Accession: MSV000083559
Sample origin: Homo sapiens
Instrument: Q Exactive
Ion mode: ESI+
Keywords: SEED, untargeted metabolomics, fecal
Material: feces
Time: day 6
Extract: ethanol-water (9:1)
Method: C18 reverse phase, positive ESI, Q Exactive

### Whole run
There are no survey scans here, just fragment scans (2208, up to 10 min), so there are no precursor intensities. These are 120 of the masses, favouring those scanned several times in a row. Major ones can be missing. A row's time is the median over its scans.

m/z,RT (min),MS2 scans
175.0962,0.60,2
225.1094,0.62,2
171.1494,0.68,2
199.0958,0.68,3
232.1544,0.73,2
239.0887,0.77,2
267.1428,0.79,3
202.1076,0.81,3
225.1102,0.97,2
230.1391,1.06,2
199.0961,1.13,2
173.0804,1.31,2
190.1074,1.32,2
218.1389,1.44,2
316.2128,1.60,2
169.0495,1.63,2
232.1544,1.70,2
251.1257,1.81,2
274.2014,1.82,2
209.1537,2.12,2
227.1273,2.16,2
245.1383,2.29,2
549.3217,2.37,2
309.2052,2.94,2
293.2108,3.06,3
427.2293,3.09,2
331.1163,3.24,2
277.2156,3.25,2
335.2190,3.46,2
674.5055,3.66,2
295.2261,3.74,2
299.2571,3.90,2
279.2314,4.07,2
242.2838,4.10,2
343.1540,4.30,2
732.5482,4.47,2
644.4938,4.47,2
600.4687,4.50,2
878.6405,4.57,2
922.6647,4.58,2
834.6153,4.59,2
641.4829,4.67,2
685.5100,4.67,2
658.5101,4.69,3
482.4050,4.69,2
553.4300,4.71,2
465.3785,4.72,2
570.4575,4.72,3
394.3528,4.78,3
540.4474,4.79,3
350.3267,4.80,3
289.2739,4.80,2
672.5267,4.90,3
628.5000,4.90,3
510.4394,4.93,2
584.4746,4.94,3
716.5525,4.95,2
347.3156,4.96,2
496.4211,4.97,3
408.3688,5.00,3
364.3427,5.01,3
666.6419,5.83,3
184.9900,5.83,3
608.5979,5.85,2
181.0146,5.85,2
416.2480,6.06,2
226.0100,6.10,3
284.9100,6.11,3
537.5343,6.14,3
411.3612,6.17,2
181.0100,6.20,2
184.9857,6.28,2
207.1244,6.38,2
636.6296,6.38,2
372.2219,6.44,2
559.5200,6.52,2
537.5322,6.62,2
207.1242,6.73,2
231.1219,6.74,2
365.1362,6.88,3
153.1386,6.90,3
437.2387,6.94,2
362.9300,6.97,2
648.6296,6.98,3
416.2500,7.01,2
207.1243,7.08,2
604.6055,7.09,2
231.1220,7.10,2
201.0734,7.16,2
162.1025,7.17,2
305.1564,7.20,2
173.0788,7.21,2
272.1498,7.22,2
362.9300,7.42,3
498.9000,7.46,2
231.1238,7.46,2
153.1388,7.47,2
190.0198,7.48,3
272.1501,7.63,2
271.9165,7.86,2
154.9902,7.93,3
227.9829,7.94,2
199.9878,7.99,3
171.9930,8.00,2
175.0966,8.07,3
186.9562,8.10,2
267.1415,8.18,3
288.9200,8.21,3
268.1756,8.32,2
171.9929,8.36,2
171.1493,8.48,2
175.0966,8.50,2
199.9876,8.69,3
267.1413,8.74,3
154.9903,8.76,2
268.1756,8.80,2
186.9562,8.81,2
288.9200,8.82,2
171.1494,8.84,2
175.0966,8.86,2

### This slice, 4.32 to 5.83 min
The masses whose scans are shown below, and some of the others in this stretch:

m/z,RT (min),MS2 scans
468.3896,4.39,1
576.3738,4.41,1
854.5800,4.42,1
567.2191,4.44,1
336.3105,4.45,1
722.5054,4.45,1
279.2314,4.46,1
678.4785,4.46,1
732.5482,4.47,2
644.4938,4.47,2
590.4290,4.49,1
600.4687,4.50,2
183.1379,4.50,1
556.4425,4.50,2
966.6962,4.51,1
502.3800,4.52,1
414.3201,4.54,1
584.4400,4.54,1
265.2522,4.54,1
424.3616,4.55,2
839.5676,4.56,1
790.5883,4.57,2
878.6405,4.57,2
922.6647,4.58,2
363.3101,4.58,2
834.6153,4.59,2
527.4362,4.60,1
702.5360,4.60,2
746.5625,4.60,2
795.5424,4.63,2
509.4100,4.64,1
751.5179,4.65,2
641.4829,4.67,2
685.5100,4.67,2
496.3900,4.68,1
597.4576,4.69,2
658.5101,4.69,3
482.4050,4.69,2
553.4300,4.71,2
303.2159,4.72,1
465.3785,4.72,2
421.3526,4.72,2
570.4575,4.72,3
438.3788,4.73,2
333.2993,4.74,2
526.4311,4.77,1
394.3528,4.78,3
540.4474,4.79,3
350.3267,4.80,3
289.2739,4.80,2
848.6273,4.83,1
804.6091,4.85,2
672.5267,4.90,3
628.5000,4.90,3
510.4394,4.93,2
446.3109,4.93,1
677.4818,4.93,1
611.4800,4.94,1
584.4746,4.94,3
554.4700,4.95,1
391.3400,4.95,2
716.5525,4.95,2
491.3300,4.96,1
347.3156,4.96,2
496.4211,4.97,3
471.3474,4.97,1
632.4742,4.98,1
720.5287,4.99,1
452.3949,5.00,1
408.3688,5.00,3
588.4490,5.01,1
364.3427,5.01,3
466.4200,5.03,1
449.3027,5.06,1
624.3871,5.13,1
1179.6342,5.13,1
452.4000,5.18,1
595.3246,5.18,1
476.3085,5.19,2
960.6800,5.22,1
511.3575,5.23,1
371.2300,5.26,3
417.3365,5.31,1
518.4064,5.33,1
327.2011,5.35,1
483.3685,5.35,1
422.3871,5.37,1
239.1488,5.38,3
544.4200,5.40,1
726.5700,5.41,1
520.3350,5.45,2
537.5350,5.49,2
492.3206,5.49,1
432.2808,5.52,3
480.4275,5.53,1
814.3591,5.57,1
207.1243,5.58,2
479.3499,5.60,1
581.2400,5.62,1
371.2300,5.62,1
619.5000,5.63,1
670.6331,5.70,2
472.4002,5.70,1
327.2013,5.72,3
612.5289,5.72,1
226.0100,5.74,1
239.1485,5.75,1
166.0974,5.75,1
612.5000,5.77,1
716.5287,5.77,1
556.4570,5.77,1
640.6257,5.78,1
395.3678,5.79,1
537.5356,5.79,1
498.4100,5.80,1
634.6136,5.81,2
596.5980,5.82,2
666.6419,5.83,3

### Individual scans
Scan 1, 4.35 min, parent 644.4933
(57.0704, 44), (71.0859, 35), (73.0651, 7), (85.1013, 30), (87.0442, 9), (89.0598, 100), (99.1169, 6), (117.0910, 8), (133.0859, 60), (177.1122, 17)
Tentatively CCCCCCCCCCCCOCCOCCOCCOCCOCCOCCOCCOCCOCCOCCO or a related isomer (C32H66O11, [M+NH4]+). Estimated probability 0.54.
Peak formulas, by exact mass: 177.1122 = C8H17O4+; 117.0910 = C6H13O2+; 99.1169 = C7H15+; 89.0598 = C4H9O2+; 87.0442 = C4H7O2+; 85.1013 = C6H13+; 73.0651 = C4H9O+; 71.0859 = C5H11+; 57.0704 = C4H9+

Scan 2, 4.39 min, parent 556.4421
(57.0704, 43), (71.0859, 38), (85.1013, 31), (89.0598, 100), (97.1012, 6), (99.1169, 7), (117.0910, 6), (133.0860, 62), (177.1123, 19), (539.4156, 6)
[M+NH4]+ of C28H58O9; probably Octaethylene glycol monododecyl ether, CCCCCCCCCCCCOCCOCCOCCOCCOCCOCCOCCOCCO or a near isomer. Estimated probability 0.74.
Peak formulas, by exact mass: 539.4156 = C28H59O9+ loss of NH3; 177.1123 = C8H17O4+; 117.0910 = C6H13O2+; 99.1169 = C7H15+; 97.1012 = C7H13+; 89.0598 = C4H9O2+; 85.1013 = C6H13+; 71.0859 = C5H11+; 57.0704 = C4H9+

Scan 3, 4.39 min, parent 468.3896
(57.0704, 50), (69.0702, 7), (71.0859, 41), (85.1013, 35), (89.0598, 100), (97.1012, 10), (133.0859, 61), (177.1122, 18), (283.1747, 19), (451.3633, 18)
Tentatively Hexaethylene glycol monododecyl ether, CCCCCCCCCCCCOCCOCCOCCOCCOCCOCCO or a related isomer (C24H50O7, [M+NH4]+). Estimated probability 0.57.
Peak formulas, by exact mass: 451.3633 = C24H51O7+ loss of NH3; 283.1747 = C12H27O7+ loss of C12H27N; 97.1012 = C7H13+; 85.1013 = C6H13+; 71.0859 = C5H11+; 69.0702 = C5H9+; 57.0704 = C4H9+

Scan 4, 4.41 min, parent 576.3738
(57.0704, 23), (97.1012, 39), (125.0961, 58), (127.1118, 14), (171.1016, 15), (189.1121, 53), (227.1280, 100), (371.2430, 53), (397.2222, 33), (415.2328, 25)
Tentative composition C29H54NO10+.
Peak formulas, by exact mass: 415.2328 = C21H35O8+ loss of C8H19NO2; 371.2430 = C20H35O6+; 227.1280 = C12H19O4+; 189.1121 = C9H17O4+; 171.1016 = C9H15O3+; 127.1118 = C8H15O+; 125.0961 = C8H13O+; 97.1012 = C7H13+; 57.0704 = C4H9+

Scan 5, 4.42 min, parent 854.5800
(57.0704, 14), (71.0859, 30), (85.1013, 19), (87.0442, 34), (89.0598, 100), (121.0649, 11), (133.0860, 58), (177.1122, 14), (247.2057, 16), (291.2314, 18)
Tentatively CCCCCCCCCc1ccc(OCCOCCOCCOCCOCCOCCOCCOCCOCCOCCOCCOCCOCCOCCO)cc1 or a related isomer (C43H80O15, [M+NH4]+). Estimated probability 0.52.
Ranked candidates for C43H80O15 [M+NH4]+: CCCCCCCCCc1ccc(OCCOCCOCCOCCOCCOCCOCCOCCOCCOCCOCCOCCOCCOCCO)cc1: 0.33; CCC(C)CCC(CC)c1ccc(OCCOCCOCCOCCOCCOCCOCCOCCOCCOCCOCCOCCOCCOCCO)cc1: 0.06; CCCCCCC(C)(C)c1ccc(OCCOCCOCCOCCOCCOCCOCCOCCOCCOCCOCCOCCOCCOCCO)cc1: 0.04; none of these: 0.57
Peak formulas, by exact mass: 291.2314 = C19H31O2+; 247.2057 = C17H27O+; 177.1122 = C8H17O4+; 121.0649 = C8H9O+; 89.0598 = C4H9O2+; 87.0442 = C4H7O2+; 85.1013 = C6H13+; 71.0859 = C5H11+; 57.0704 = C4H9+

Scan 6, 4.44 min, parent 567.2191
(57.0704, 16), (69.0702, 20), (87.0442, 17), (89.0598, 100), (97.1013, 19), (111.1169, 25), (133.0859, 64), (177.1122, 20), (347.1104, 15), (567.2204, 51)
Ion C29H36NaO10+, likely [M+Na]+ of C29H36O10; structure open. Estimated probability 0.75.
Ranked candidates for C29H36O10 [M+Na]+: 10-Deacetylbaccatin III, CC(=O)OC12COC1CC(O)C1(C)C(=O)C(O)C3=C(C)C(O)CC(O)(C(OC(=O)c4ccccc4)C21)C3(C)C: 0.15; none of these: 0.85
Peak formulas, by exact mass: 567.2204 = C29H36NaO10+ precursor; 177.1122 = C8H17O4+; 111.1169 = C8H15+; 97.1013 = C7H13+; 89.0598 = C4H9O2+; 87.0442 = C4H7O2+; 69.0702 = C5H9+; 57.0704 = C4H9+

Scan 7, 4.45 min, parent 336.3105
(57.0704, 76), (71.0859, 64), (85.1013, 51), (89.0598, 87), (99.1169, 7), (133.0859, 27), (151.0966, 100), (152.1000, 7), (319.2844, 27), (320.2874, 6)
[M+NH4]+ of C18H38O4; probably Triethylene Glycol Monododecyl Ether, CCCCCCCCCCCCOCCOCCOCCO or a near isomer. Estimated probability 0.79.
Peak formulas, by exact mass: 319.2844 = C18H39O4+ loss of NH3; 151.0966 = C6H15O4+ loss of C12H27N; 99.1169 = C7H15+; 85.1013 = C6H13+; 71.0859 = C5H11+; 57.0704 = C4H9+

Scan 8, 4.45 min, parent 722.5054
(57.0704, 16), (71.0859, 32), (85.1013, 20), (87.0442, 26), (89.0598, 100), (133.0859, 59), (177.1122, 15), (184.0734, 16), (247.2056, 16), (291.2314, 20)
Tentatively CCCCCCCCCc1ccc(OCCOCCOCCOCCOCCOCCOCCOCCOCCOCCOCCO)cc1 or a related isomer (C37H68O12, [M+NH4]+). Estimated probability 0.52.
Ranked candidates for C37H68O12 [M+NH4]+: CCCCCCCCCc1ccc(OCCOCCOCCOCCOCCOCCOCCOCCOCCOCCOCCO)cc1: 0.37; CCCCCCC(C)(C)c1ccc(OCCOCCOCCOCCOCCOCCOCCOCCOCCOCCOCCO)cc1: 0.11; CCC(C)CCC(CC)c1ccc(OCCOCCOCCOCCOCCOCCOCCOCCOCCOCCOCCO)cc1: 0.06; none of these: 0.46
Peak formulas, by exact mass: 291.2314 = C19H31O2+; 247.2056 = C17H27O+; 177.1122 = C8H17O4+; 89.0598 = C4H9O2+; 87.0442 = C4H7O2+; 85.1013 = C6H13+; 71.0859 = C5H11+; 57.0704 = C4H9+

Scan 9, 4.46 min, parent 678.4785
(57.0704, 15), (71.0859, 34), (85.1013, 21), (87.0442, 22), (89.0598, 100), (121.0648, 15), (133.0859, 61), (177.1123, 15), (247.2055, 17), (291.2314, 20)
Tentatively CCCCCCCCCc1ccc(OCCOCCOCCOCCOCCOCCOCCOCCOCCOCCO)cc1 or a related isomer (C35H64O11, [M+NH4]+). Estimated probability 0.52.
Ranked candidates for C35H64O11 [M+NH4]+: CCCCCCCCCc1ccc(OCCOCCOCCOCCOCCOCCOCCOCCOCCOCCO)cc1: 0.17; CCCCCCC(C)(C)c1ccc(OCCOCCOCCOCCOCCOCCOCCOCCOCCOCCO)cc1: 0.14; CC(C)CC(C)CC(C)c1ccc(OCCOCCOCCOCCOCCOCCOCCOCCOCCOCCO)cc1: 0.06; none of these: 0.63
Peak formulas, by exact mass: 291.2314 = C19H31O2+; 247.2055 = C17H27O+; 177.1123 = C8H17O4+; 121.0648 = C8H9O+; 89.0598 = C4H9O2+; 87.0442 = C4H7O2+; 85.1013 = C6H13+; 71.0859 = C5H11+; 57.0704 = C4H9+

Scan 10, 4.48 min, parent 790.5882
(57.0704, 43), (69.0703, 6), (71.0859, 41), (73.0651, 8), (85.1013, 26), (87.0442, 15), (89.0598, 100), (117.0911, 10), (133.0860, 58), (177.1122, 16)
Ion C39H84NO14+, likely [M+NH4]+ of C39H80O14; structure open. Estimated probability 0.90.
Ranked candidates for C39H80O14 [M+NH4]+: CCCCCCCCCCCCCOCCOCCOCCOCCOCCOCCOCCOCCOCCOCCOCCOCCOCCO: 0.26; CC(C)CCCCCCCCCCOCCOCCOCCOCCOCCOCCOCCOCCOCCOCCOCCOCCOCCO: 0.05; none of these: 0.69
Peak formulas, by exact mass: 177.1122 = C8H17O4+; 117.0911 = C6H13O2+; 89.0598 = C4H9O2+; 87.0442 = C4H7O2+; 85.1013 = C6H13+; 73.0651 = C4H9O+; 71.0859 = C5H11+; 69.0703 = C5H9+; 57.0704 = C4H9+

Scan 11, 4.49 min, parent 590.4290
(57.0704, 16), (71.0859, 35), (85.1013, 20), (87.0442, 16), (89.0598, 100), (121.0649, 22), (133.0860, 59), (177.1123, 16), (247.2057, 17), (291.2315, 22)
Tentatively CCCCCCCCCc1ccc(OCCOCCOCCOCCOCCOCCOCCOCCO)cc1 or a related isomer (C31H56O9, [M+NH4]+). Estimated probability 0.52. Likely class: Phenol ethers.
Ranked candidates for C31H56O9 [M+NH4]+: CCCCCCCCCc1ccc(OCCOCCOCCOCCOCCOCCOCCOCCO)cc1: 0.30; CCCCCCC(C)(C)c1ccc(OCCOCCOCCOCCOCCOCCOCCOCCO)cc1: 0.20; none of these: 0.50
Peak formulas, by exact mass: 291.2315 = C19H31O2+; 247.2057 = C17H27O+; 121.0649 = C8H9O+; 87.0442 = C4H7O2+; 85.1013 = C6H13+; 71.0859 = C5H11+; 57.0704 = C4H9+

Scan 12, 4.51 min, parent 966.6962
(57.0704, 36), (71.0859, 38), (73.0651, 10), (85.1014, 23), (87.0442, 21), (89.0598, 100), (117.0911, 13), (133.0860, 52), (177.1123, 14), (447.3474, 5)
Tentatively CCCCCCCCCCCCCOCCOCCOCCOCCOCCOCCOCCOCCOCCOCCOCCOCCOCCOCCOCCOCCOCCO or a related isomer (C47H96O18, [M+NH4]+). Estimated probability 0.51.
Ranked candidates for C47H96O18 [M+NH4]+: CCCCCCCCCCCCCOCCOCCOCCOCCOCCOCCOCCOCCOCCOCCOCCOCCOCCOCCOCCOCCOCCO: 0.28; CC(C)CCCCCCCCCCOCCOCCOCCOCCOCCOCCOCCOCCOCCOCCOCCOCCOCCOCCOCCOCCOCCO: 0.15; none of these: 0.57
Peak formulas, by exact mass: 447.3474 = C28H47O4+; 177.1123 = C8H17O4+; 117.0911 = C6H13O2+; 89.0598 = C4H9O2+; 87.0442 = C4H7O2+; 85.1014 = C6H13+; 73.0651 = C4H9O+; 71.0859 = C5H11+; 57.0704 = C4H9+

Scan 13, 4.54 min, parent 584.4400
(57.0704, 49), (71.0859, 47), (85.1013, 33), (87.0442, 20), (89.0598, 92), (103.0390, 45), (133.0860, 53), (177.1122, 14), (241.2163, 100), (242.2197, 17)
Level 3: related to the [M+NH4]+ ion of Polidocanol, CCCCCCCCCCCCOCCOCCOCCOCCOCCOCCOCCOCCOCCO, with -CH4 (-16.0313 Da). Likely C29H58O10, observed as [M+NH4]+. Treat the relationship as a lead only.
Peak formulas, by exact mass: 241.2163 = C15H29O2+; 177.1122 = C8H17O4+; 89.0598 = C4H9O2+; 87.0442 = C4H7O2+; 85.1013 = C6H13+; 71.0859 = C5H11+; 57.0704 = C4H9+

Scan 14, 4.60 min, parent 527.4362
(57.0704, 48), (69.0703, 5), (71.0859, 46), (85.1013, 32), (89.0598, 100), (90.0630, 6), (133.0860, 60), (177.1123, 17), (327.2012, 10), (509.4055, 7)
Ion C27H60NO8+, likely [M+NH4]+ of C27H56O8; structure open. What was isolated is the M+1 isotope of that ion. Estimated probability 0.70.

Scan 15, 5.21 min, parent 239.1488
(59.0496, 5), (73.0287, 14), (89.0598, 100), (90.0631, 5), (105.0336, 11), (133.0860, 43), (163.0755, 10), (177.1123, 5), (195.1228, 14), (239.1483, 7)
Likely pentaethylene glycol, OCCOCCOCCOCCOCCO (C10H22O6, [M+H]+). Estimated probability 0.86.
Ranked candidates for C10H22O6 [M+H]+: pentaethylene glycol, OCCOCCOCCOCCOCCO: 0.86; none of these: 0.14
Peak formulas, by exact mass: 239.1483 = C10H23O6+ precursor; 195.1228 = C8H19O5+ loss of C2H4O; 177.1123 = C8H17O4+ (*CCOCCOCCOCCO); 105.0336 = C7H5O+; 89.0598 = C4H9O2+ (*CCOCCO); 73.0287 = C3H5O2+; 59.0496 = C3H7O+ loss of C7H16O5

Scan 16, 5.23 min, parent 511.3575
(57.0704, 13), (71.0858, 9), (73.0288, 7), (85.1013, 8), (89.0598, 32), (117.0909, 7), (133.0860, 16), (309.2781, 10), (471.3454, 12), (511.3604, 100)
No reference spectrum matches. No formula scored well. Fragments with one fitting formula: 89.0598 C4H9O2+, 85.1013 C6H13+, 73.0288 C3H5O2+, 71.0858 C5H11+, 57.0704 C4H9+. Possible markers: 89.0598 (polyethylene glycol unit).

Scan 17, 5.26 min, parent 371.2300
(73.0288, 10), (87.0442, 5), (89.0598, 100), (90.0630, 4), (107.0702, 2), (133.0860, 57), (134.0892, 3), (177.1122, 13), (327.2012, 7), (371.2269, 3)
Tentatively Octaethylene glycol, OCCOCCOCCOCCOCCOCCOCCOCCO (C16H34O9, [M+H]+). Estimated probability 0.65.
Ranked candidates for C16H34O9 [M+H]+: Octaethylene glycol, OCCOCCOCCOCCOCCOCCOCCOCCO: 0.65; none of these: 0.35
Peak formulas, by exact mass: 371.2269 = C16H35O9+ precursor; 327.2012 = C14H31O8+ loss of C2H4O; 177.1122 = C8H17O4+ loss of C8H18O5; 89.0598 = C4H9O2+; 87.0442 = C4H7O2+; 73.0288 = C3H5O2+

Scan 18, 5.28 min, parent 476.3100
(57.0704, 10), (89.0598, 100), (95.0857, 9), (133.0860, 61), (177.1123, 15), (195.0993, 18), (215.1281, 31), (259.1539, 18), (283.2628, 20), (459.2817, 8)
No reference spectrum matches. No formula scored well. Fragments with one fitting formula: 95.0857 C7H11+, 89.0598 C4H9O2+, 57.0704 C4H9+. Possible markers: 89.0598 (polyethylene glycol unit).

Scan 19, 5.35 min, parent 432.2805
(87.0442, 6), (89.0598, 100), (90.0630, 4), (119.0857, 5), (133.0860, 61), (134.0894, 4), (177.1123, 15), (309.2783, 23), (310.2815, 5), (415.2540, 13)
Likely Nonaethylene glycol, OCCOCCOCCOCCOCCOCCOCCOCCOCCO (C18H38O10, [M+NH4]+). Estimated probability 0.85. Likely class: Organooxygen compounds.
Ranked candidates for C18H38O10 [M+NH4]+: Nonaethylene glycol, OCCOCCOCCOCCOCCOCCOCCOCCOCCO: 0.85; none of these: 0.15
Peak formulas, by exact mass: 415.2540 = C18H39O10+ loss of NH3; 177.1123 = C8H17O4+ (*CCOCCOCCOCCO); 119.0857 = C9H11+; 89.0598 = C4H9O2+ (*CCOCCO); 87.0442 = C4H7O2+

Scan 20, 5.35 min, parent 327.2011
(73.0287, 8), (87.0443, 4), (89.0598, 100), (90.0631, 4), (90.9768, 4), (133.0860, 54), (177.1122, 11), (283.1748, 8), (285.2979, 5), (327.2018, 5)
Tentatively heptaethylene glycol, OCCOCCOCCOCCOCCOCCOCCO (C14H30O8, [M+H]+). Estimated probability 0.58.
Ranked candidates for C14H30O8 [M+H]+: heptaethylene glycol, OCCOCCOCCOCCOCCOCCOCCO: 0.58; none of these: 0.42
Peak formulas, by exact mass: 327.2018 = C14H31O8+ precursor; 283.1748 = C12H27O7+ loss of C2H4O; 177.1122 = C8H17O4+ loss of C6H14O4; 89.0598 = C4H9O2+; 73.0287 = C3H5O2+

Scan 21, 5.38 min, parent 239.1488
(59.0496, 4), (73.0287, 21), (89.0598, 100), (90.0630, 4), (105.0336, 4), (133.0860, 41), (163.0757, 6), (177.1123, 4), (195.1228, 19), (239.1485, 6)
Likely pentaethylene glycol, OCCOCCOCCOCCOCCO (C10H22O6, [M+H]+). Estimated probability 0.88.
Ranked candidates for C10H22O6 [M+H]+: pentaethylene glycol, OCCOCCOCCOCCOCCO: 0.88; none of these: 0.12
Peak formulas, by exact mass: 239.1485 = C10H23O6+ precursor; 195.1228 = C8H19O5+ loss of C2H4O; 177.1123 = C8H17O4+ (*CCOCCOCCOCCO); 105.0336 = C7H5O+; 89.0598 = C4H9O2+ (*CCOCCO); 73.0287 = C3H5O2+; 59.0496 = C3H7O+ loss of C7H16O5

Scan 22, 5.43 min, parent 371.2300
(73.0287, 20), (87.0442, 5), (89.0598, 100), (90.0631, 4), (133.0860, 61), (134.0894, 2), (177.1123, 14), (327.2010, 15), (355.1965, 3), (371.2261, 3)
Tentatively Octaethylene glycol, OCCOCCOCCOCCOCCOCCOCCOCCO (C16H34O9, [M+H]+). Estimated probability 0.66.
Ranked candidates for C16H34O9 [M+H]+: Octaethylene glycol, OCCOCCOCCOCCOCCOCCOCCOCCO: 0.66; none of these: 0.34
Peak formulas, by exact mass: 371.2261 = C16H35O9+ precursor; 327.2010 = C14H31O8+ loss of C2H4O; 177.1123 = C8H17O4+ loss of C8H18O5; 89.0598 = C4H9O2+; 87.0442 = C4H7O2+; 73.0287 = C3H5O2+

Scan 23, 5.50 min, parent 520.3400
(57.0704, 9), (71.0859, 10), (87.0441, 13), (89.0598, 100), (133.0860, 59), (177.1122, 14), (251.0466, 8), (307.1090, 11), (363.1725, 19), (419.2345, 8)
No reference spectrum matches. No formula scored well. Fragments with one fitting formula: 89.0598 C4H9O2+, 87.0441 C4H7O2+, 71.0859 C5H11+, 57.0704 C4H9+. Possible markers: 89.0598 (polyethylene glycol unit).

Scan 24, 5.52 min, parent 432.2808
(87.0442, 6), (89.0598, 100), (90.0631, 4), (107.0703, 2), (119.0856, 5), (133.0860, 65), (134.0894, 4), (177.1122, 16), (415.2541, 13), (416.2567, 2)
Likely Nonaethylene glycol, OCCOCCOCCOCCOCCOCCOCCOCCOCCO (C18H38O10, [M+NH4]+). Estimated probability 0.88.
Ranked candidates for C18H38O10 [M+NH4]+: Nonaethylene glycol, OCCOCCOCCOCCOCCOCCOCCOCCOCCO: 0.88; none of these: 0.12
Peak formulas, by exact mass: 415.2541 = C18H39O10+ loss of NH3; 177.1122 = C8H17O4+ (*CCOCCOCCOCCO); 119.0856 = C9H11+; 89.0598 = C4H9O2+ (*CCOCCO); 87.0442 = C4H7O2+

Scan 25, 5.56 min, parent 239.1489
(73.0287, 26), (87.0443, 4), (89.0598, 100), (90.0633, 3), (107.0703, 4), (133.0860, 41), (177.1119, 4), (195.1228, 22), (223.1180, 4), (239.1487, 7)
Likely pentaethylene glycol, OCCOCCOCCOCCOCCO (C10H22O6, [M+H]+). Estimated probability 0.88.
Ranked candidates for C10H22O6 [M+H]+: pentaethylene glycol, OCCOCCOCCOCCOCCO: 0.88; none of these: 0.12
Peak formulas, by exact mass: 239.1487 = C10H23O6+ precursor; 223.1180 = C9H19O6+ loss of CH4; 195.1228 = C8H19O5+ loss of C2H4O; 177.1119 = C8H17O4+ (*CCOCCOCCOCCO); 89.0598 = C4H9O2+ (*CCOCCO); 73.0287 = C3H5O2+

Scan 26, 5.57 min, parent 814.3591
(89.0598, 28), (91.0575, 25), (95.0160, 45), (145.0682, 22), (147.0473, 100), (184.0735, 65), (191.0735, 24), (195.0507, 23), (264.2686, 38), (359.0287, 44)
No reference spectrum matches. No formula scored well. Fragments with one fitting formula: 89.0598 C4H9O2+. Possible markers: 89.0598 (polyethylene glycol unit).

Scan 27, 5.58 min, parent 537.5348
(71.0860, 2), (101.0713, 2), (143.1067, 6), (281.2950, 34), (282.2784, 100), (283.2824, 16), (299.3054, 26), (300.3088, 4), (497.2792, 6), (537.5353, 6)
Tentatively N-[2-(hexadecanoylamino)ethyl]hexadecanamide, CCCCCCCCCCCCCCCC(=O)NCCNC(=O)CCCCCCCCCCCCCCC or a related isomer (C34H68N2O2, [M+H]+). Estimated probability 0.67. Likely class: Fatty Acyls.
Peak formulas, by exact mass: 537.5353 = C34H69N2O2+ precursor; 299.3054 = C18H39N2O+; 282.2784 = C18H36NO+; 281.2950 = C18H37N2+; 143.1067 = C8H15O2+

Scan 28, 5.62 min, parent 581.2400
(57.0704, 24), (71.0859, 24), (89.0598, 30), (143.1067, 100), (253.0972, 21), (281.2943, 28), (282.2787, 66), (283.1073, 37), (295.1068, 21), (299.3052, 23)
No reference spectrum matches. No formula scored well. Fragments with one fitting formula: 89.0598 C4H9O2+, 71.0859 C5H11+, 57.0704 C4H9+. Possible markers: 89.0598 (polyethylene glycol unit).

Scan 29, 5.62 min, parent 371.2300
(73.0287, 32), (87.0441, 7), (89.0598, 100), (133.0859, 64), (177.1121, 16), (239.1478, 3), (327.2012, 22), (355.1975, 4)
Tentatively Octaethylene glycol, OCCOCCOCCOCCOCCOCCOCCOCCO (C16H34O9, [M+H]+). Estimated probability 0.66.
Ranked candidates for C16H34O9 [M+H]+: Octaethylene glycol, OCCOCCOCCOCCOCCOCCOCCOCCO: 0.66; none of these: 0.34
Peak formulas, by exact mass: 355.1975 = C15H31O9+ loss of CH4; 327.2012 = C14H31O8+ loss of C2H4O; 177.1121 = C8H17O4+ loss of C8H18O5; 89.0598 = C4H9O2+; 87.0441 = C4H7O2+; 73.0287 = C3H5O2+

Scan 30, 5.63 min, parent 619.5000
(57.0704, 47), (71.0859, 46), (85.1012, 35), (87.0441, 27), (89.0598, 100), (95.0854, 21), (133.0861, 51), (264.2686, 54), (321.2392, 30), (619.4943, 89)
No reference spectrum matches. No formula scored well. Fragments with one fitting formula: 95.0854 C7H11+, 89.0598 C4H9O2+, 87.0441 C4H7O2+, 85.1012 C6H13+, 71.0859 C5H11+, 57.0704 C4H9+. Possible markers: 89.0598 (polyethylene glycol unit).

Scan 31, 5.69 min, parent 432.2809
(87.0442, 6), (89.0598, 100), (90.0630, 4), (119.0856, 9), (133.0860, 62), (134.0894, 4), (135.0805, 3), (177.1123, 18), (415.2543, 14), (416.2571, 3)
Likely Nonaethylene glycol, OCCOCCOCCOCCOCCOCCOCCOCCOCCO (C18H38O10, [M+NH4]+). Estimated probability 0.87.
Ranked candidates for C18H38O10 [M+NH4]+: Nonaethylene glycol, OCCOCCOCCOCCOCCOCCOCCOCCOCCO: 0.87; none of these: 0.13
Peak formulas, by exact mass: 415.2543 = C18H39O10+ loss of NH3; 177.1123 = C8H17O4+ (*CCOCCOCCOCCO); 119.0856 = C9H11+; 89.0598 = C4H9O2+ (*CCOCCO); 87.0442 = C4H7O2+

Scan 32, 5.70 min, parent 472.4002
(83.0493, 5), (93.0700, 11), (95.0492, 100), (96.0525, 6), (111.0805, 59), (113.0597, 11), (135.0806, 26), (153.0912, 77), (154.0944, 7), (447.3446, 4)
Tentative composition C27H54NO5+. A better scan would help confirm this. Estimated probability 0.73.
Peak formulas, by exact mass: 153.0912 = C9H13O2+; 135.0806 = C9H11O+; 113.0597 = C6H9O2+; 111.0805 = C7H11O+; 95.0492 = C6H7O+; 93.0700 = C7H9+; 83.0493 = C5H7O+

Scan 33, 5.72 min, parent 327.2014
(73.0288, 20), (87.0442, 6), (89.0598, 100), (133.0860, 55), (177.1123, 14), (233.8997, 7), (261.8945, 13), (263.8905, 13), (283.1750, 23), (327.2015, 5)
Tentatively heptaethylene glycol, OCCOCCOCCOCCOCCOCCOCCO (C14H30O8, [M+H]+). Estimated probability 0.57. Likely class: Organooxygen compounds.
Ranked candidates for C14H30O8 [M+H]+: heptaethylene glycol, OCCOCCOCCOCCOCCOCCOCCO: 0.57; none of these: 0.43
Peak formulas, by exact mass: 327.2015 = C14H31O8+ precursor; 283.1750 = C12H27O7+ loss of C2H4O; 177.1123 = C8H17O4+ loss of C6H14O4; 89.0598 = C4H9O2+; 87.0442 = C4H7O2+; 73.0288 = C3H5O2+

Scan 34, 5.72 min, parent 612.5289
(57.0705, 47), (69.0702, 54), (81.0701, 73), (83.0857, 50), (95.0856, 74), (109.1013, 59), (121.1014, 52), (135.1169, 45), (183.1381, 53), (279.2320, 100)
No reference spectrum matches. No formula scored well. Fragments with one fitting formula: 135.1169 C10H15+, 121.1014 C9H13+, 109.1013 C8H13+, 95.0856 C7H11+, 83.0857 C6H11+, 81.0701 C6H9+, 69.0702 C5H9+, 57.0705 C4H9+.

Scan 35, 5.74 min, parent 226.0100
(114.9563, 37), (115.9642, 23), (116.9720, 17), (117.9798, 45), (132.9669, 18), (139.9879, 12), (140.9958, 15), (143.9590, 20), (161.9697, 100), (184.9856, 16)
Likely inorganic or metal-containing ion. Estimated probability 0.80.

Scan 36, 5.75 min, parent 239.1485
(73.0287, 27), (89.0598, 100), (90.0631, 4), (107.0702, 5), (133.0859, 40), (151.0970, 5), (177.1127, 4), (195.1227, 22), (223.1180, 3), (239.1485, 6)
Likely pentaethylene glycol, OCCOCCOCCOCCOCCO (C10H22O6, [M+H]+). Estimated probability 0.88.
Ranked candidates for C10H22O6 [M+H]+: pentaethylene glycol, OCCOCCOCCOCCOCCO: 0.88; none of these: 0.12
Peak formulas, by exact mass: 239.1485 = C10H23O6+ precursor; 195.1227 = C8H19O5+ loss of C2H4O; 151.0970 = C6H15O4+ (*OCCOCCOCCO); 107.0702 = C4H11O3+ (*OCCOCCO); 89.0598 = C4H9O2+ (*CCOCCO); 73.0287 = C3H5O2+

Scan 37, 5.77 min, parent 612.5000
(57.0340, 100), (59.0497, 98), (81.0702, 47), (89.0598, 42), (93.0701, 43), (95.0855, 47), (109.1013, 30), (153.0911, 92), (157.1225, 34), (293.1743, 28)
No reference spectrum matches. No formula scored well. Fragments with one fitting formula: 109.1013 C8H13+, 95.0855 C7H11+, 93.0701 C7H9+, 89.0598 C4H9O2+, 81.0702 C6H9+, 59.0497 C3H7O+, 57.0340 C3H5O+. Possible markers: 89.0598 (polyethylene glycol unit).

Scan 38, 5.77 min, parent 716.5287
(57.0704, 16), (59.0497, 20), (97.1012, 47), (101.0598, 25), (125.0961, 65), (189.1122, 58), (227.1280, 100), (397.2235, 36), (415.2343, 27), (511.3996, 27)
Tentative composition C39H74NO10+.
Peak formulas, by exact mass: 511.3996 = C30H55O6+; 415.2343 = C21H35O8+; 227.1280 = C12H19O4+; 189.1122 = C9H17O4+; 125.0961 = C8H13O+; 101.0598 = C5H9O2+; 97.1012 = C7H13+; 59.0497 = C3H7O+; 57.0704 = C4H9+

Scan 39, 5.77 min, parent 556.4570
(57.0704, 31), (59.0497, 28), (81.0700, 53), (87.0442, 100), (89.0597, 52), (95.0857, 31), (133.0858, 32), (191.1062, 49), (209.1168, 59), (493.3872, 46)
Tentative composition C32H62NO6+. Estimated probability 0.56.
Peak formulas, by exact mass: 493.3872 = C30H53O5+; 209.1168 = C12H17O3+; 191.1062 = C12H15O2+; 95.0857 = C7H11+; 87.0442 = C4H7O2+; 81.0700 = C6H9+; 59.0497 = C3H7O+; 57.0704 = C4H9+

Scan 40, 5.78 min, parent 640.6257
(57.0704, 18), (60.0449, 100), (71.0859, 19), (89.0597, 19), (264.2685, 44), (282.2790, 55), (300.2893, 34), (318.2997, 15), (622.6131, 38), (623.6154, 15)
Tentatively the lipid Cer 40:0;O3 (C40H81NO4, [M+H]+). Estimated probability 0.63.
Peak formulas, by exact mass: 622.6131 = C40H80NO3+ loss of H2O; 318.2997 = C18H40NO3+; 300.2893 = C18H38NO2+; 282.2790 = C18H36NO+; 264.2685 = C18H34N+; 71.0859 = C5H11+; 60.0449 = C2H6NO+; 57.0704 = C4H9+

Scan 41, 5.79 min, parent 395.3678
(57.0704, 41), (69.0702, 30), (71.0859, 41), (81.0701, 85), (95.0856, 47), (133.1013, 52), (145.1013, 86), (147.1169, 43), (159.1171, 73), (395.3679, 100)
Ion C29H47+, likely [M+H-2H2O]+ of C29H50O2; structure open. Estimated probability 0.86.
Peak formulas, by exact mass: 395.3679 = C29H47+ precursor; 159.1171 = C12H15+; 147.1169 = C11H15+; 145.1013 = C11H13+; 95.0856 = C7H11+; 81.0701 = C6H9+; 71.0859 = C5H11+; 69.0702 = C5H9+; 57.0704 = C4H9+

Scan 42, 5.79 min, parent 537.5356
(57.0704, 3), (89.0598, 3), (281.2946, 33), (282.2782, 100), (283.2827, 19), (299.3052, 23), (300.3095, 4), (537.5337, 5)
Tentatively N-[2-(hexadecanoylamino)ethyl]hexadecanamide, CCCCCCCCCCCCCCCC(=O)NCCNC(=O)CCCCCCCCCCCCCCC or a related isomer (C34H68N2O2, [M+H]+). Estimated probability 0.68.
Peak formulas, by exact mass: 537.5337 = C34H69N2O2+ precursor; 299.3052 = C18H39N2O+; 282.2782 = C18H36NO+; 281.2946 = C18H37N2+

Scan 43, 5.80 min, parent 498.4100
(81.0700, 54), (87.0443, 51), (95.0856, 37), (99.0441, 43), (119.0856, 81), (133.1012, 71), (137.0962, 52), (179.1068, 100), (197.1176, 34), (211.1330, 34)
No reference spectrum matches. No formula scored well. Fragments with one fitting formula: 119.0856 C9H11+, 95.0856 C7H11+, 87.0443 C4H7O2+, 81.0700 C6H9+.

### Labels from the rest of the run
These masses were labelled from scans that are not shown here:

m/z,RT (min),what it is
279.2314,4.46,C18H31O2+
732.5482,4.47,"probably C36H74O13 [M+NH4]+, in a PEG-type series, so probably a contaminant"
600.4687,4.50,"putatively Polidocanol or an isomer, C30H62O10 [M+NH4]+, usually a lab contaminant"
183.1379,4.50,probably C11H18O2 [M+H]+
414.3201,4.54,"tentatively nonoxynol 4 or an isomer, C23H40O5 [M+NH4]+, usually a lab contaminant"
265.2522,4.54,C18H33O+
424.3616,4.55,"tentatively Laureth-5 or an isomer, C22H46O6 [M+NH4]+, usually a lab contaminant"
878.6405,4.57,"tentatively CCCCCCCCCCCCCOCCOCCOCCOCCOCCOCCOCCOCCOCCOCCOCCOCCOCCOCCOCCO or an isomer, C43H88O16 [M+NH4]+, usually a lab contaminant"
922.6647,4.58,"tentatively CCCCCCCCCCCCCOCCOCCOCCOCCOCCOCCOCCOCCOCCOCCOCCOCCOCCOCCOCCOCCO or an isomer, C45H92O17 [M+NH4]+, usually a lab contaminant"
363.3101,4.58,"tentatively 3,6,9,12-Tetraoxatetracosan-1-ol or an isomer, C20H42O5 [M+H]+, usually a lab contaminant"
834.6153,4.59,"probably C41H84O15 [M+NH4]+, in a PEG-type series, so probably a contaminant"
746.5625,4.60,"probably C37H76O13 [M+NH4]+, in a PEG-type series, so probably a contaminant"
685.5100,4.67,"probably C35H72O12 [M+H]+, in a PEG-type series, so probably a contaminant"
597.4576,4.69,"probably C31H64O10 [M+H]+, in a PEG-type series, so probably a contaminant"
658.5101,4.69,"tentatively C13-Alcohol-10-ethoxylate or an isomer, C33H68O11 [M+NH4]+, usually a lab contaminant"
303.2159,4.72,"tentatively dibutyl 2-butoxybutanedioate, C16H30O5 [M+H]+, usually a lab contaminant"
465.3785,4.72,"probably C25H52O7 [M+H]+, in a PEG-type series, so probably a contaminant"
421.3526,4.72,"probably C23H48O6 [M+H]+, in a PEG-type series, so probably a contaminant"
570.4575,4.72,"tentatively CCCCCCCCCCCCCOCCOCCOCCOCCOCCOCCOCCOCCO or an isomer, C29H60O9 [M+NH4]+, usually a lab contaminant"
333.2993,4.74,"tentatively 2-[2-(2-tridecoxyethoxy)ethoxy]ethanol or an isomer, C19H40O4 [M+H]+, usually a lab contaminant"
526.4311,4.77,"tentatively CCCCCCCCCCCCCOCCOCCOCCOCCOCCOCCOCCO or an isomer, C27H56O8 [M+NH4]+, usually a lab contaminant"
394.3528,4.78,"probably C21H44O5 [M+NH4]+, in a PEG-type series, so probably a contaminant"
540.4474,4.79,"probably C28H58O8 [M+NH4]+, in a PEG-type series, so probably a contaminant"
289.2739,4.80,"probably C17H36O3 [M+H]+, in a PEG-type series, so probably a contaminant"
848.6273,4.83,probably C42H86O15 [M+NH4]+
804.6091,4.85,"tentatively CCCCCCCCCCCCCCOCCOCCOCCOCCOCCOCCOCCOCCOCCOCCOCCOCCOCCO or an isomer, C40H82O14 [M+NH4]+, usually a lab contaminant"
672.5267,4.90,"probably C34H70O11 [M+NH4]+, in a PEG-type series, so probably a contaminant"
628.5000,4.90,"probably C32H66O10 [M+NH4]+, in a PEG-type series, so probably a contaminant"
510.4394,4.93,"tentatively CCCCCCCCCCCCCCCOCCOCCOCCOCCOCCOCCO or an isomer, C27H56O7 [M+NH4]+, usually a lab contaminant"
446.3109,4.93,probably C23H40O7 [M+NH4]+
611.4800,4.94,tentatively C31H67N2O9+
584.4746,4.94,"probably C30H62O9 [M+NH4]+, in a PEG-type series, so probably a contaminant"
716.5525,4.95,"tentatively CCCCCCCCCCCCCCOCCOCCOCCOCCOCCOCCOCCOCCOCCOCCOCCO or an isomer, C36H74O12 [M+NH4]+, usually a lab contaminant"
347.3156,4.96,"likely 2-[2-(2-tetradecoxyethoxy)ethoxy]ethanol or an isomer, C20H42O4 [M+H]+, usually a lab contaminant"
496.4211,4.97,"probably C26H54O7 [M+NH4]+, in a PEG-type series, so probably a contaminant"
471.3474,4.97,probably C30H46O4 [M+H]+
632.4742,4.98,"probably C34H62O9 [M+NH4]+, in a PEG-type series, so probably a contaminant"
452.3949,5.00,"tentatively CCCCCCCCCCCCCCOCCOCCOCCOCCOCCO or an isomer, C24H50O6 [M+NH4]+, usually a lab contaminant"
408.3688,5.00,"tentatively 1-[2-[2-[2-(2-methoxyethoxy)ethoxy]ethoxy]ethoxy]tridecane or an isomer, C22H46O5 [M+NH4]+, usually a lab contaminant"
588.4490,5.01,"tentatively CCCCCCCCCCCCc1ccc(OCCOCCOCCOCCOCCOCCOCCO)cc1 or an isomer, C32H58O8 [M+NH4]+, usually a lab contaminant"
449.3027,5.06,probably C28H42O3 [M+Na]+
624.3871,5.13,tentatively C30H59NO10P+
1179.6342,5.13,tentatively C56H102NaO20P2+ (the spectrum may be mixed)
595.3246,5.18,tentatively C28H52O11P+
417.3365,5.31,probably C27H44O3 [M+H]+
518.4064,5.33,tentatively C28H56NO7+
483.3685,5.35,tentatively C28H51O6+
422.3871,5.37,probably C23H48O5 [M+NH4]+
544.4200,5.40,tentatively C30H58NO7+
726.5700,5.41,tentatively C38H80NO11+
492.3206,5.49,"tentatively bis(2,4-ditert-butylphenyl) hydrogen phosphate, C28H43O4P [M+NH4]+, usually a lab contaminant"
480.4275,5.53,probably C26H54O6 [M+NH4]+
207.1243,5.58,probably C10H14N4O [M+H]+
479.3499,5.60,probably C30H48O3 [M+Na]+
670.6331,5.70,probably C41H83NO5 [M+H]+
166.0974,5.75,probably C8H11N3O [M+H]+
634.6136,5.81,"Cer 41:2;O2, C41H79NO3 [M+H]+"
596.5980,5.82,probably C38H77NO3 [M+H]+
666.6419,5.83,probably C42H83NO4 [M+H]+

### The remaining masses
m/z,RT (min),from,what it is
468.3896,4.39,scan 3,"tentatively Hexaethylene glycol monododecyl ether or an isomer, C24H50O7 [M+NH4]+, usually a lab contaminant"
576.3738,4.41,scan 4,tentatively C29H54NO10+
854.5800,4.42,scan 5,"tentatively CCCCCCCCCc1ccc(OCCOCCOCCOCCOCCOCCOCCOCCOCCOCCOCCOCCOCCOCCO)cc1 or an isomer, C43H80O15 [M+NH4]+, usually a lab contaminant"
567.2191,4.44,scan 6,probably C29H36O10 [M+Na]+
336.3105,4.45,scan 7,"likely Triethylene Glycol Monododecyl Ether or an isomer, C18H38O4 [M+NH4]+, usually a lab contaminant"
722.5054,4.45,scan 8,"tentatively CCCCCCCCCc1ccc(OCCOCCOCCOCCOCCOCCOCCOCCOCCOCCOCCO)cc1 or an isomer, C37H68O12 [M+NH4]+, usually a lab contaminant"
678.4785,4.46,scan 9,"tentatively CCCCCCCCCc1ccc(OCCOCCOCCOCCOCCOCCOCCOCCOCCOCCO)cc1 or an isomer, C35H64O11 [M+NH4]+, usually a lab contaminant"
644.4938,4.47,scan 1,"tentatively CCCCCCCCCCCCOCCOCCOCCOCCOCCOCCOCCOCCOCCOCCO or an isomer, C32H66O11 [M+NH4]+, usually a lab contaminant"
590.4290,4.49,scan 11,"tentatively CCCCCCCCCc1ccc(OCCOCCOCCOCCOCCOCCOCCOCCO)cc1 or an isomer, C31H56O9 [M+NH4]+, usually a lab contaminant"
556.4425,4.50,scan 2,"likely Octaethylene glycol monododecyl ether or an isomer, C28H58O9 [M+NH4]+, usually a lab contaminant"
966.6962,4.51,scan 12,"tentatively CCCCCCCCCCCCCOCCOCCOCCOCCOCCOCCOCCOCCOCCOCCOCCOCCOCCOCCOCCOCCOCCO or an isomer, C47H96O18 [M+NH4]+, usually a lab contaminant"
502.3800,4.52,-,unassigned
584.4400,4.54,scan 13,probably C29H58O10 [M+NH4]+
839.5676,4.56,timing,"probably [M+Na]+ of the molecule that gives 834.6153 (C41H84O15), in a PEG-type series, so probably a contaminant"
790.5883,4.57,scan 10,"probably C39H80O14 [M+NH4]+, in a PEG-type series, so probably a contaminant"
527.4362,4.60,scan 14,perhaps an isotope peak of C27H60NO8+
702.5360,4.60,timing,"probably [M+NH4]+ of the molecule that gives 685.5100 (C35H72O12), in a PEG-type series, so probably a contaminant"
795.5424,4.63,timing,"probably [M+Na]+ of the molecule that gives 790.5883 (C39H80O14), in a PEG-type series, so probably a contaminant"
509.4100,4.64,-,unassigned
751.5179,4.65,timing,"probably [M+Na]+ of the molecule that gives 746.5625 (C37H76O13), in a PEG-type series, so probably a contaminant"
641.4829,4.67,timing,"probably [M+H]+ of the molecule that gives 658.5101 (tentatively C13-Alcohol-10-ethoxylate or an isomer), usually a lab contaminant"
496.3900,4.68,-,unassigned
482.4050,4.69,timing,"probably [M+NH4]+ of the molecule that gives 465.3785 (C25H52O7), in a PEG-type series, so probably a contaminant"
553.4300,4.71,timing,"probably [M+H]+ of the molecule that gives 570.4575 (tentatively CCCCCCCCCCCCCOCCOCCOCCOCCOCCOCCOCCOCCO or an isomer), usually a lab contaminant"
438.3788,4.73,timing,"probably [M+NH4]+ of the molecule that gives 421.3526 (C23H48O6), in a PEG-type series, so probably a contaminant"
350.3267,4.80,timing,"probably [M+NH4]+ of the molecule that gives 333.2993 (tentatively 2-[2-(2-tridecoxyethoxy)ethoxy]ethanol or an isomer), usually a lab contaminant"
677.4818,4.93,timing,"probably [M+Na]+ of the molecule that gives 672.5267 (C34H70O11), in a PEG-type series, so probably a contaminant"
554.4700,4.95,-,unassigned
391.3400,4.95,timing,"probably [M+H]+ of the molecule that gives 408.3688 (C22H46O5), usually a lab contaminant"
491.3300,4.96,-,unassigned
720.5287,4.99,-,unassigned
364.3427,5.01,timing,"probably [M+NH4]+ of the molecule that gives 347.3156 (likely 2-[2-(2-tetradecoxyethoxy)ethoxy]ethanol or an isomer), usually a lab contaminant"
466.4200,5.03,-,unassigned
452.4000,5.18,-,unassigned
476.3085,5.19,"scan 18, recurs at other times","unassigned (perhaps background, or a peak's tail)"
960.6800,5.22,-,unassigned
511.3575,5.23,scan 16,unassigned
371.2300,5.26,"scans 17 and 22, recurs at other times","tentatively Octaethylene glycol, C16H34O9 [M+H]+, usually a lab contaminant (perhaps background, or a peak's tail)"
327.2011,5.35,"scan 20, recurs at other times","tentatively heptaethylene glycol, C14H30O8 [M+H]+, usually a lab contaminant (perhaps background, or a peak's tail)"
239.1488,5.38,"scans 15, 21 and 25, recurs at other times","likely pentaethylene glycol, C10H22O6 [M+H]+, usually a lab contaminant (perhaps background, or a peak's tail)"
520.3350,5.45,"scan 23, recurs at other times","unassigned (perhaps background, or a peak's tail)"
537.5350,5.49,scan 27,"tentatively N-[2-(hexadecanoylamino)ethyl]hexadecanamide or an isomer, C34H68N2O2 [M+H]+, usually a lab contaminant"
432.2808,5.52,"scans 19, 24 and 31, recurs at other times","likely Nonaethylene glycol, C18H38O10 [M+NH4]+, usually a lab contaminant (perhaps background, or a peak's tail)"
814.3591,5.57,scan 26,unassigned
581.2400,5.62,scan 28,unassigned
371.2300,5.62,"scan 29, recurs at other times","tentatively Octaethylene glycol, C16H34O9 [M+H]+, usually a lab contaminant (perhaps background, or a peak's tail)"
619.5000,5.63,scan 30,unassigned
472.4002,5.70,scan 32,tentatively C27H54NO5+
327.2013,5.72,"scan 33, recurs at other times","tentatively heptaethylene glycol, C14H30O8 [M+H]+, usually a lab contaminant (perhaps background, or a peak's tail)"
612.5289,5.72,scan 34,unassigned
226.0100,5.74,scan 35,probably an inorganic or metal-containing ion
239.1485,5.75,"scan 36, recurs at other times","likely pentaethylene glycol, C10H22O6 [M+H]+, usually a lab contaminant (perhaps background, or a peak's tail)"
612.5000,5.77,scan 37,unassigned
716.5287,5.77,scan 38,tentatively C39H74NO10+
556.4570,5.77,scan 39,tentatively C32H62NO6+
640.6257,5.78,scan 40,"tentatively Cer 40:0;O3, C40H81NO4 [M+H]+"
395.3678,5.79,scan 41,probably C29H50O2 [M+H-2H2O]+
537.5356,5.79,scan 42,"tentatively N-[2-(hexadecanoylamino)ethyl]hexadecanamide or an isomer, C34H68N2O2 [M+H]+, usually a lab contaminant"
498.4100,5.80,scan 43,unassigned

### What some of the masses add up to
- At 4.57 min, 2 masses probably come from one molecule, C39H80O14, in a PEG-type series, so probably a contaminant: 790.5883 [M+NH4]+ and 795.5424 [M+Na]+.
- At 4.59 min, 2 masses probably come from one molecule, C41H84O15, in a PEG-type series, so probably a contaminant: 834.6153 [M+NH4]+ and 839.5676 [M+Na]+.
- At 4.60 min, 2 masses probably come from one molecule, C37H76O13, in a PEG-type series, so probably a contaminant: 746.5625 [M+NH4]+ and 751.5179 [M+Na]+.
- At 4.67 min, 2 masses probably come from one molecule, C35H72O12, in a PEG-type series, so probably a contaminant: 685.5100 [M+H]+ and 702.5360 [M+NH4]+.
- At 4.69 min, 2 masses probably come from one molecule, tentatively C13-Alcohol-10-ethoxylate or an isomer (C33H68O11), usually a lab contaminant: 658.5101 [M+NH4]+ and 641.4829 [M+H]+.
- At 4.72 min, 2 masses probably come from one molecule, C25H52O7, in a PEG-type series, so probably a contaminant: 465.3785 [M+H]+ and 482.4050 [M+NH4]+.
- At 4.72 min, 2 masses probably come from one molecule, C23H48O6, in a PEG-type series, so probably a contaminant: 421.3526 [M+H]+ and 438.3788 [M+NH4]+.
- At 4.72 min, 2 masses probably come from one molecule, tentatively CCCCCCCCCCCCCOCCOCCOCCOCCOCCOCCOCCOCCO or an isomer (C29H60O9), usually a lab contaminant: 570.4575 [M+NH4]+ and 553.4300 [M+H]+.
- At 4.74 min, 2 masses probably come from one molecule, tentatively 2-[2-(2-tridecoxyethoxy)ethoxy]ethanol or an isomer (C19H40O4), usually a lab contaminant: 333.2993 [M+H]+ and 350.3267 [M+NH4]+.
- At 4.90 min, 2 masses probably come from one molecule, C34H70O11, in a PEG-type series, so probably a contaminant: 672.5267 [M+NH4]+ and 677.4818 [M+Na]+.
- At 4.96 min, 2 masses probably come from one molecule, likely 2-[2-(2-tetradecoxyethoxy)ethoxy]ethanol or an isomer (C20H42O4), usually a lab contaminant: 347.3156 [M+H]+ and 364.3427 [M+NH4]+.
- At 5.00 min, 2 masses probably come from one molecule, tentatively 1-[2-[2-[2-(2-methoxyethoxy)ethoxy]ethoxy]ethoxy]tridecane or an isomer (C22H46O5), usually a lab contaminant: 408.3688 [M+NH4]+ and 391.3400 [M+H]+.